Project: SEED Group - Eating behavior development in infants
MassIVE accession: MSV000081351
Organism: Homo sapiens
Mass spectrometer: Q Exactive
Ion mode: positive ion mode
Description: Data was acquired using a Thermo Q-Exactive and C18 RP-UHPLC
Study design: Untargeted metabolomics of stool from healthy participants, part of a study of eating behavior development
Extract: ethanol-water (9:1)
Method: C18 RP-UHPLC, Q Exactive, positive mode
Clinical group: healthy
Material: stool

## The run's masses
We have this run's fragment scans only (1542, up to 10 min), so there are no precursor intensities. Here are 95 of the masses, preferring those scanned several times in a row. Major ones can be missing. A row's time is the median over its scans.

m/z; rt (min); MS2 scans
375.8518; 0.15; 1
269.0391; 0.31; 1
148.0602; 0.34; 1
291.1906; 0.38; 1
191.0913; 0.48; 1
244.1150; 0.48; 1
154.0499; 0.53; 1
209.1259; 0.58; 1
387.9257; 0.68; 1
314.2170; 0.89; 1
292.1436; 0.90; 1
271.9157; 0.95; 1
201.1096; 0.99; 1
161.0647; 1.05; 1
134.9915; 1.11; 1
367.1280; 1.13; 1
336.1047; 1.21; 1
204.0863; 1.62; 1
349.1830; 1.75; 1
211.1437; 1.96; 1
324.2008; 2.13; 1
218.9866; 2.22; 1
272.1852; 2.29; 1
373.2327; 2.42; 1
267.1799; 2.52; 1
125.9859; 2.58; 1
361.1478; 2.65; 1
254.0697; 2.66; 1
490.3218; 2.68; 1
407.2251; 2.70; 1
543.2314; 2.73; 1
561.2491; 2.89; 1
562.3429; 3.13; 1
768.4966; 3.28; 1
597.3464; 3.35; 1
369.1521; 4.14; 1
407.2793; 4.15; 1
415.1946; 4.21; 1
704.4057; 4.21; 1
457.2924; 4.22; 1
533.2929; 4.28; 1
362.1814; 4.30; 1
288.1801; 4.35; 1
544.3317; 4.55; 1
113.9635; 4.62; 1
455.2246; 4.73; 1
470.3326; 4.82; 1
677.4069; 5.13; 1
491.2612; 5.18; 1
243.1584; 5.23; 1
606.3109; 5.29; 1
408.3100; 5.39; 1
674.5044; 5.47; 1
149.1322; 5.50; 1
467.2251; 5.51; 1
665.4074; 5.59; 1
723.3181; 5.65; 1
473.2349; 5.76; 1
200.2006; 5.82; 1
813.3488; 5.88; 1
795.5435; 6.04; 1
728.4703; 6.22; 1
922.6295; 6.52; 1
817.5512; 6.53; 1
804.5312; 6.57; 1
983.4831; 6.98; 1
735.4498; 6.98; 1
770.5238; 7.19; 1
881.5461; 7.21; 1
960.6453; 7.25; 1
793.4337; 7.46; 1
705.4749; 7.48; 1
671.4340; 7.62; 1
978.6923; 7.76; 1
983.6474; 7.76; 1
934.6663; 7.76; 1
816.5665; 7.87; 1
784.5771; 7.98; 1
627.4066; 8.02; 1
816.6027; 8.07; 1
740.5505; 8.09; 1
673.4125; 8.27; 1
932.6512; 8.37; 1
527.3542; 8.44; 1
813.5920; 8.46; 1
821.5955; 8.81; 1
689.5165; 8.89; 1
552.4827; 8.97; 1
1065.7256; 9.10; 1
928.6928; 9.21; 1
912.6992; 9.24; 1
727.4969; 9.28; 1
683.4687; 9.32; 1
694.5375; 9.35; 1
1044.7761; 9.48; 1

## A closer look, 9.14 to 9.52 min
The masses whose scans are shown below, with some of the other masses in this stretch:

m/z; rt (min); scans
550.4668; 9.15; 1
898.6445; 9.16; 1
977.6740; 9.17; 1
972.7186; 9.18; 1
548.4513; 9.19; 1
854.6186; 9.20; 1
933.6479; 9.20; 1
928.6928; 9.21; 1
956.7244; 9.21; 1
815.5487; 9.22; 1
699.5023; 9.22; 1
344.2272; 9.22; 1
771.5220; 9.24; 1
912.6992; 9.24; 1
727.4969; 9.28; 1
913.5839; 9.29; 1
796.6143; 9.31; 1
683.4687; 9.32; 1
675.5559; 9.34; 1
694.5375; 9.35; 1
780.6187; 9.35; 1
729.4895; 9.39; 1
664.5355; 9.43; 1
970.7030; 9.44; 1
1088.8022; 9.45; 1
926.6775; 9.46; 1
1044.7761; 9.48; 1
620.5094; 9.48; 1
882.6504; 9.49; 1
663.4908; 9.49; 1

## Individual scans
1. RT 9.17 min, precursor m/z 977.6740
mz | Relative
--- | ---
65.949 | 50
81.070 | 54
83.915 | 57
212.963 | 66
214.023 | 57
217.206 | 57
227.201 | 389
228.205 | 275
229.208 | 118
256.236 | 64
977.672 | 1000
Tentatively CCCCCCCCCCCC(=O)OCCOCCOCCOCCOCCOCCOCCOCCOCCOCCOCCOCCOCCOC(=O)CCCCCCCCCCC or a related isomer (C50H98O16, [M+Na]+).

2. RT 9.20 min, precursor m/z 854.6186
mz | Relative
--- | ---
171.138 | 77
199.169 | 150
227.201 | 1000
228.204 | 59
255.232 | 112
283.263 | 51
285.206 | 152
Tentative composition C44H88NO14+. Estimated probability 0.68.
Peak formulas, by exact mass:
- 171.138 = C10H19O2+
- 199.169 = C12H23O2+
- 227.201 = C14H27O2+
- 255.232 = C16H31O2+
- 283.263 = C18H35O2+
- 285.206 = C16H29O4+

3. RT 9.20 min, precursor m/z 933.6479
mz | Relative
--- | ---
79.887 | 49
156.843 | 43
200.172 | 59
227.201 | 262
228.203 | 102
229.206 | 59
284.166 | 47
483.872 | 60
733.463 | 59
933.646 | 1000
Tentative composition C50H93O15+. A better scan would help confirm this.

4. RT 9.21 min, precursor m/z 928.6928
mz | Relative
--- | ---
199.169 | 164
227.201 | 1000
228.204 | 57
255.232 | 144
Tentatively CCCCCCCCCCCC(=O)OCCOCCOCCOCCOCCOCCOCCOCCOCCOCCOCCOCCOC(=O)CCCCCCCCCCC or a related isomer (C48H94O15, [M+NH4]+). Estimated probability 0.54.
Peak formulas, by exact mass:
- 199.169 = C12H23O2+
- 227.201 = C14H27O2+
- 255.232 = C16H31O2+

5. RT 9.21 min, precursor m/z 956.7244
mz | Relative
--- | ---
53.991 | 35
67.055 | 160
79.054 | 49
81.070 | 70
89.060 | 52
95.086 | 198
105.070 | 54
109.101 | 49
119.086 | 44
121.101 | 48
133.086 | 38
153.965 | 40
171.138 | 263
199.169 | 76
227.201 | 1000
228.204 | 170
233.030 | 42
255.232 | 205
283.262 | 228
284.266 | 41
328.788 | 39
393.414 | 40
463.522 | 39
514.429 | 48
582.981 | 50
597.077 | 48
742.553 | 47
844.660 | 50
Likely formula C50H98O15 ([M+NH4]+, ion C50H102NO15+). A better scan would help confirm this. Estimated probability 0.85.
Peak formulas, by exact mass:
- 67.055 = C5H7+
- 79.054 = C6H7+
- 81.070 = C6H9+
- 89.060 = C4H9O2+
- 95.086 = C7H11+
- 105.070 = C8H9+
- 109.101 = C8H13+
- 119.086 = C9H11+
- 121.101 = C9H13+
- 171.138 = C10H19O2+
- 199.169 = C12H23O2+
- 227.201 = C14H27O2+
- 233.030 = C8H9O8+
- 255.232 = C16H31O2+
- 283.262 = C18H35O2+
Chance of each structure for C50H98O15 [M+NH4]+:
- 0.18 CCCCCCCCCCCCCC(=O)OCCOCCOCCOCCOCCOCCOCCOCCOCCOCCOCCOCCOC(=O)CCCCCCCCCCC (in silico)
- 0.82 other

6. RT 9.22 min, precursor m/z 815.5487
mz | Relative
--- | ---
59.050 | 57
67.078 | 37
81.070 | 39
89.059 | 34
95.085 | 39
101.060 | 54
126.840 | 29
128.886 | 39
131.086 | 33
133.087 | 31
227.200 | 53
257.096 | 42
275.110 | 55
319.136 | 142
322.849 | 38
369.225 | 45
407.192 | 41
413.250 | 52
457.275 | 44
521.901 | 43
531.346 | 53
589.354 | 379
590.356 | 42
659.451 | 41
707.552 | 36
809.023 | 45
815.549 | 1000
Fragments with one fitting formula: 131.086 C10H11+, 101.060 C5H9O2+, 95.085 C7H11+, 89.059 C4H9O2+, 81.070 C6H9+, 59.050 C3H7O+.

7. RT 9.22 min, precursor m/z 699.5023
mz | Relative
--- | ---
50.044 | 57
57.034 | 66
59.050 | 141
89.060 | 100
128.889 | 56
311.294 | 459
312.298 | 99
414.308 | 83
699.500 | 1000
Tentative composition C39H71O10+. This ion alone may not settle the call. Estimated probability 0.70.
Peak formulas, by exact mass:
- 57.034 = C3H5O+
- 59.050 = C3H7O+
- 311.294 = C20H39O2+
- 699.500 = precursor

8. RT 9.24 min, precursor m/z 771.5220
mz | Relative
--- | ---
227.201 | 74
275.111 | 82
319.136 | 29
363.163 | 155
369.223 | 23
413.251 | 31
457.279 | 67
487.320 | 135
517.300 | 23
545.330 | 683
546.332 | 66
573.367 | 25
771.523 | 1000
Tentative composition C40H76NaO12+. Estimated probability 0.68.
Peak formulas, by exact mass:
- 227.201 = C14H27O2+
- 319.136 = C12H24NaO8+
- 771.523 = precursor

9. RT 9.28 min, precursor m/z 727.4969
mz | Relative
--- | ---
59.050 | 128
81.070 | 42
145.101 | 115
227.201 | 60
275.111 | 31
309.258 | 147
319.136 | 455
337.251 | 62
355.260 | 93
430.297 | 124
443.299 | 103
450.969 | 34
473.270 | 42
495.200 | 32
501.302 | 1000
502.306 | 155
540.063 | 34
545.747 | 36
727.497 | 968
Tentative composition C38H72NaO11+. Estimated probability 0.51.
Peak formulas, by exact mass:
- 59.050 = C3H7O+
- 81.070 = C6H9+
- 145.101 = C11H13+
- 227.201 = C14H27O2+
- 309.258 = C23H33+
- 319.136 = C12H24NaO8+
- 473.270 = C22H42NaO9+
- 501.302 = C24H46NaO9+
- 727.497 = precursor

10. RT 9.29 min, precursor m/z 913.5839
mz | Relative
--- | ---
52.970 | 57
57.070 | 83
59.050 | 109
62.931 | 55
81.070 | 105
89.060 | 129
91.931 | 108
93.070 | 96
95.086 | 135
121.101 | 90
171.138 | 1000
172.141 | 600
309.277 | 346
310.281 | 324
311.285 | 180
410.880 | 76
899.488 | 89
Fragments with one fitting formula: 121.101 C9H13+, 95.086 C7H11+, 93.070 C7H9+, 89.060 C4H9O2+, 81.070 C6H9+, 59.050 C3H7O+, 57.070 C4H9+.

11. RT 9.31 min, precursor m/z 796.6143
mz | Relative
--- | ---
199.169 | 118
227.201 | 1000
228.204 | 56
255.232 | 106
Tentatively CCCCCCCCCCCC(=O)OCCOCCOCCOCCOCCOCCOCCOCCOCCOC(=O)CCCCCCCCCCC or a related isomer (C42H82O12, [M+NH4]+). Estimated probability 0.59.
Peak formulas, by exact mass:
- 199.169 = C12H23O2+
- 227.201 = C14H27O2+
- 255.232 = C16H31O2+

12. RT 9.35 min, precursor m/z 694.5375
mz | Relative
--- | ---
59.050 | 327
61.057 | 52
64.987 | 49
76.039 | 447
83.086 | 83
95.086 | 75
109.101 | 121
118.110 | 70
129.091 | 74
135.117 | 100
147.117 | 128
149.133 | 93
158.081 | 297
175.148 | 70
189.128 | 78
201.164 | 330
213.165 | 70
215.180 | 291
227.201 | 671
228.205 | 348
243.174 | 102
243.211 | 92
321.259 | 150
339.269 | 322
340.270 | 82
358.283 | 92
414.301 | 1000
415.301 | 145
Tentatively CCCCCC=CCC=CCCCCCCCC(=O)OC1CCC2(C)C(CCC3C2CC(O)C2(C)C(C(C)CCC(=O)NCC(=O)O)CCC32)C1 or a related isomer (C44H73NO6, [M+H-H2O]+). A better scan would help confirm this. Estimated probability 0.52.
Peak formulas, by exact mass:
- 59.050 = C3H7O+
- 76.039 = C2H6NO2+
- 83.086 = C6H11+
- 95.086 = C7H11+
- 109.101 = C8H13+
- 129.091 = C7H13O2+
- 135.117 = C10H15+
- 147.117 = C11H15+
- 149.133 = C11H17+
- 158.081 = C7H12NO3+
- 175.148 = C13H19+
- 189.128 = C13H17O+
- 201.164 = C15H21+
- 213.165 = C16H21+
- 215.180 = C16H23+
- 227.201 = C14H27O2+
- 243.174 = C17H23O+
- 243.211 = C18H27+
- 339.269 = C24H35O+
- 414.301 = C26H40NO3+

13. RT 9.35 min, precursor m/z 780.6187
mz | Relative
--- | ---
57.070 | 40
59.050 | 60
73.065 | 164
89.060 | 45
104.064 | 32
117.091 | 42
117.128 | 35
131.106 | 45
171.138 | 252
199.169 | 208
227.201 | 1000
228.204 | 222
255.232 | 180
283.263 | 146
Fragments with one fitting formula: 171.138 C10H19O2+, 73.065 C4H9O+, 59.050 C3H7O+.

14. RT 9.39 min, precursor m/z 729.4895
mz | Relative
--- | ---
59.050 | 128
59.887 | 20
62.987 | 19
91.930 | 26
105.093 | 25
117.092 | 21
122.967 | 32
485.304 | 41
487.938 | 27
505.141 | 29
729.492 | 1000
Tentative composition C38H74KO10+. This ion alone may not settle the call.

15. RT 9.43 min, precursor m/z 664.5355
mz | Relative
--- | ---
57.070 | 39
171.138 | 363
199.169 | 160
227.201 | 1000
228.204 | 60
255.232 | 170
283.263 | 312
Tentatively CCCCCCCCCCCCCCCC(=O)OCCOCCOCCOCCOCCOCCOC(=O)CCCCCCC or a related isomer (C36H70O9, [M+NH4]+). Estimated probability 0.52.
Peak formulas, by exact mass:
- 171.138 = C10H19O2+
- 199.169 = C12H23O2+
- 227.201 = C14H27O2+
- 255.232 = C16H31O2+
- 283.263 = C18H35O2+
Chance of each structure for C36H70O9 [M+NH4]+:
- 0.29 CCCCCCCCCCCCCCCC(=O)OCCOCCOCCOCCOCCOCCOC(=O)CCCCCCC
- 0.28 CCCCCCCCCCCC(=O)OCCOCCOCCOCCOCCOCCOC(=O)CCCCCCCCCCC
- 0.04 CCCCCCCCCCCCCC(=O)OCCOCCOCCOCCOCCOCCOC(=O)CCCCCCCCC (in silico)
- 0.39 other

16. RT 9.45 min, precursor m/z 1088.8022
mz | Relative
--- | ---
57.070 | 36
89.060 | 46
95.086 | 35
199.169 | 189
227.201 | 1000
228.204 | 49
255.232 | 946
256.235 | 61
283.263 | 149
Tentative composition C56H114NO18+. Estimated probability 0.58.
Peak formulas, by exact mass:
- 89.060 = C4H9O2+
- 199.169 = C12H23O2+
- 227.201 = C14H27O2+
- 255.232 = C16H31O2+
- 283.263 = C18H35O2+
Chance of each structure for C56H110O18 [M+NH4]+:
- 0.18 CCCCCCCCCCCCCC(=O)OCCOCCOCCOCCOCCOCCOCCOCCOCCOCCOCCOCCOCCOCCOCCOC(=O)CCCCCCCCCCC (in silico)
- 0.82 other

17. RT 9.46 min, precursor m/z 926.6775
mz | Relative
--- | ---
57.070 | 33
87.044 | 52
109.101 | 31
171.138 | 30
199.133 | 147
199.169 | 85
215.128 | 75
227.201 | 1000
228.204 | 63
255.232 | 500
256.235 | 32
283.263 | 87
Tentative composition C48H96NO15+. Estimated probability 0.51.
Peak formulas, by exact mass:
- 87.044 = C4H7O2+
- 199.133 = C11H19O3+
- 199.169 = C12H23O2+
- 215.128 = C11H19O4+
- 227.201 = C14H27O2+
- 255.232 = C16H31O2+
- 283.263 = C18H35O2+

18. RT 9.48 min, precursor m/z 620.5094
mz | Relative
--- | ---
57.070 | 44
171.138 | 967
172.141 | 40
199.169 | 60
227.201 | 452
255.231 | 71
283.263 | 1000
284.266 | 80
Tentatively CCCCCCCCCCCCCCCC(=O)OCCOCCOCCOCCOCCOC(=O)CCCCCCC or a related isomer (C34H66O8, [M+NH4]+). Estimated probability 0.52.
Peak formulas, by exact mass:
- 57.070 = C4H9+
- 171.138 = C10H19O2+
- 199.169 = C12H23O2+
- 227.201 = C14H27O2+
- 255.231 = C16H31O2+
- 283.263 = C18H35O2+

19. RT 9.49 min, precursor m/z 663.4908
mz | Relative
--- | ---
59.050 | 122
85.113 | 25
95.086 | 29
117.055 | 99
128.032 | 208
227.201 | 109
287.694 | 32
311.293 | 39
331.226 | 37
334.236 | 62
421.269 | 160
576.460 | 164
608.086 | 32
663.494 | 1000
Tentatively Topostin D (D640), CCCCCCCCCCCCCC(CC(=O)NCC(=O)NC(CO)C(=O)O)OC(=O)CCCCCCCCCCCC(C)C or a related isomer (C36H68N2O7, [M+Na]+). Estimated probability 0.52.
Peak formulas, by exact mass:
- 59.050 = C3H7O+
- 95.086 = C7H11+
- 117.055 = C5H9O3+
- 128.032 = C3H7NNaO3+
- 227.201 = C14H27O2+
- 331.226 = C21H31O3+
- 421.269 = C21H38N2NaO5+
- 663.494 = precursor

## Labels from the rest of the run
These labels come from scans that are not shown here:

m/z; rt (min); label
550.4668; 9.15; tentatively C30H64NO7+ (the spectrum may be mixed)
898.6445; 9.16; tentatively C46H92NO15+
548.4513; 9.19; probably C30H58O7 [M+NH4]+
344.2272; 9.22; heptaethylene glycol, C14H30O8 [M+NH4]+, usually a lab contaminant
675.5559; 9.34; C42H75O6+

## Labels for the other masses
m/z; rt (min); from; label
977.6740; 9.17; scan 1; tentatively CCCCCCCCCCCC(=O)OCCOCCOCCOCCOCCOCCOCCOCCOCCOCCOCCOCCOCCOC(=O)CCCCCCCCCCC or an isomer, C50H98O16 [M+Na]+, usually a lab contaminant
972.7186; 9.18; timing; probably [M+NH4]+ of the molecule that gives 977.6740 (C50H98O16), usually a lab contaminant
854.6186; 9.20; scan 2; tentatively C44H88NO14+
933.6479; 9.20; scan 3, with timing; tentatively C50H93O15+, though it may just be [M+Na]+ of the molecule that gives 928.6928 (C48H94O15), usually a lab contaminant
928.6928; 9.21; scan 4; tentatively CCCCCCCCCCCC(=O)OCCOCCOCCOCCOCCOCCOCCOCCOCCOCCOCCOCCOC(=O)CCCCCCCCCCC or an isomer, C48H94O15 [M+NH4]+, usually a lab contaminant
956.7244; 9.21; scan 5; probably C50H98O15 [M+NH4]+
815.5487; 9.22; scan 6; unlabelled
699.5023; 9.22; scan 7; tentatively C39H71O10+
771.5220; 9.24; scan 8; tentatively C40H76NaO12+
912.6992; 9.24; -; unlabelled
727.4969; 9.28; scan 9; tentatively C38H72NaO11+
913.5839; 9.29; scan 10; unlabelled
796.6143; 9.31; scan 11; tentatively CCCCCCCCCCCC(=O)OCCOCCOCCOCCOCCOCCOCCOCCOCCOC(=O)CCCCCCCCCCC or an isomer, C42H82O12 [M+NH4]+, usually a lab contaminant
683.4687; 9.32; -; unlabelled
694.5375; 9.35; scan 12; tentatively CCCCCC=CCC=CCCCCCCCC(=O)OC1CCC2(C)C(CCC3C2CC(O)C2(C)C(C(C)CCC(=O)NCC(=O)O)CCC32)C1 or an isomer, C44H73NO6 [M+H-H2O]+
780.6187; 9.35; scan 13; unlabelled
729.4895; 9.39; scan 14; tentatively C38H74KO10+
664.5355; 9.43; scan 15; tentatively CCCCCCCCCCCCCCCC(=O)OCCOCCOCCOCCOCCOCCOC(=O)CCCCCCC or an isomer, C36H70O9 [M+NH4]+, usually a lab contaminant
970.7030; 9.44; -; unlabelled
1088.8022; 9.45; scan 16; tentatively C56H114NO18+
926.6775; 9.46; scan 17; tentatively C48H96NO15+
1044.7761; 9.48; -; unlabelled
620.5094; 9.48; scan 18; tentatively CCCCCCCCCCCCCCCC(=O)OCCOCCOCCOCCOCCOC(=O)CCCCCCC or an isomer, C34H66O8 [M+NH4]+, usually a lab contaminant
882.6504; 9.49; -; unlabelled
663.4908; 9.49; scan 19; tentatively Topostin D (D640) or an isomer, C36H68N2O7 [M+Na]+

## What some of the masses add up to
- At 9.17 min, 2 masses probably come from one molecule, tentatively CCCCCCCCCCCC(=O)OCCOCCOCCOCCOCCOCCOCCOCCOCCOCCOCCOCCOCCOC(=O)CCCCCCCCCCC or an isomer (C50H98O16), usually a lab contaminant: 977.6740 [M+Na]+ and 972.7186 [M+NH4]+.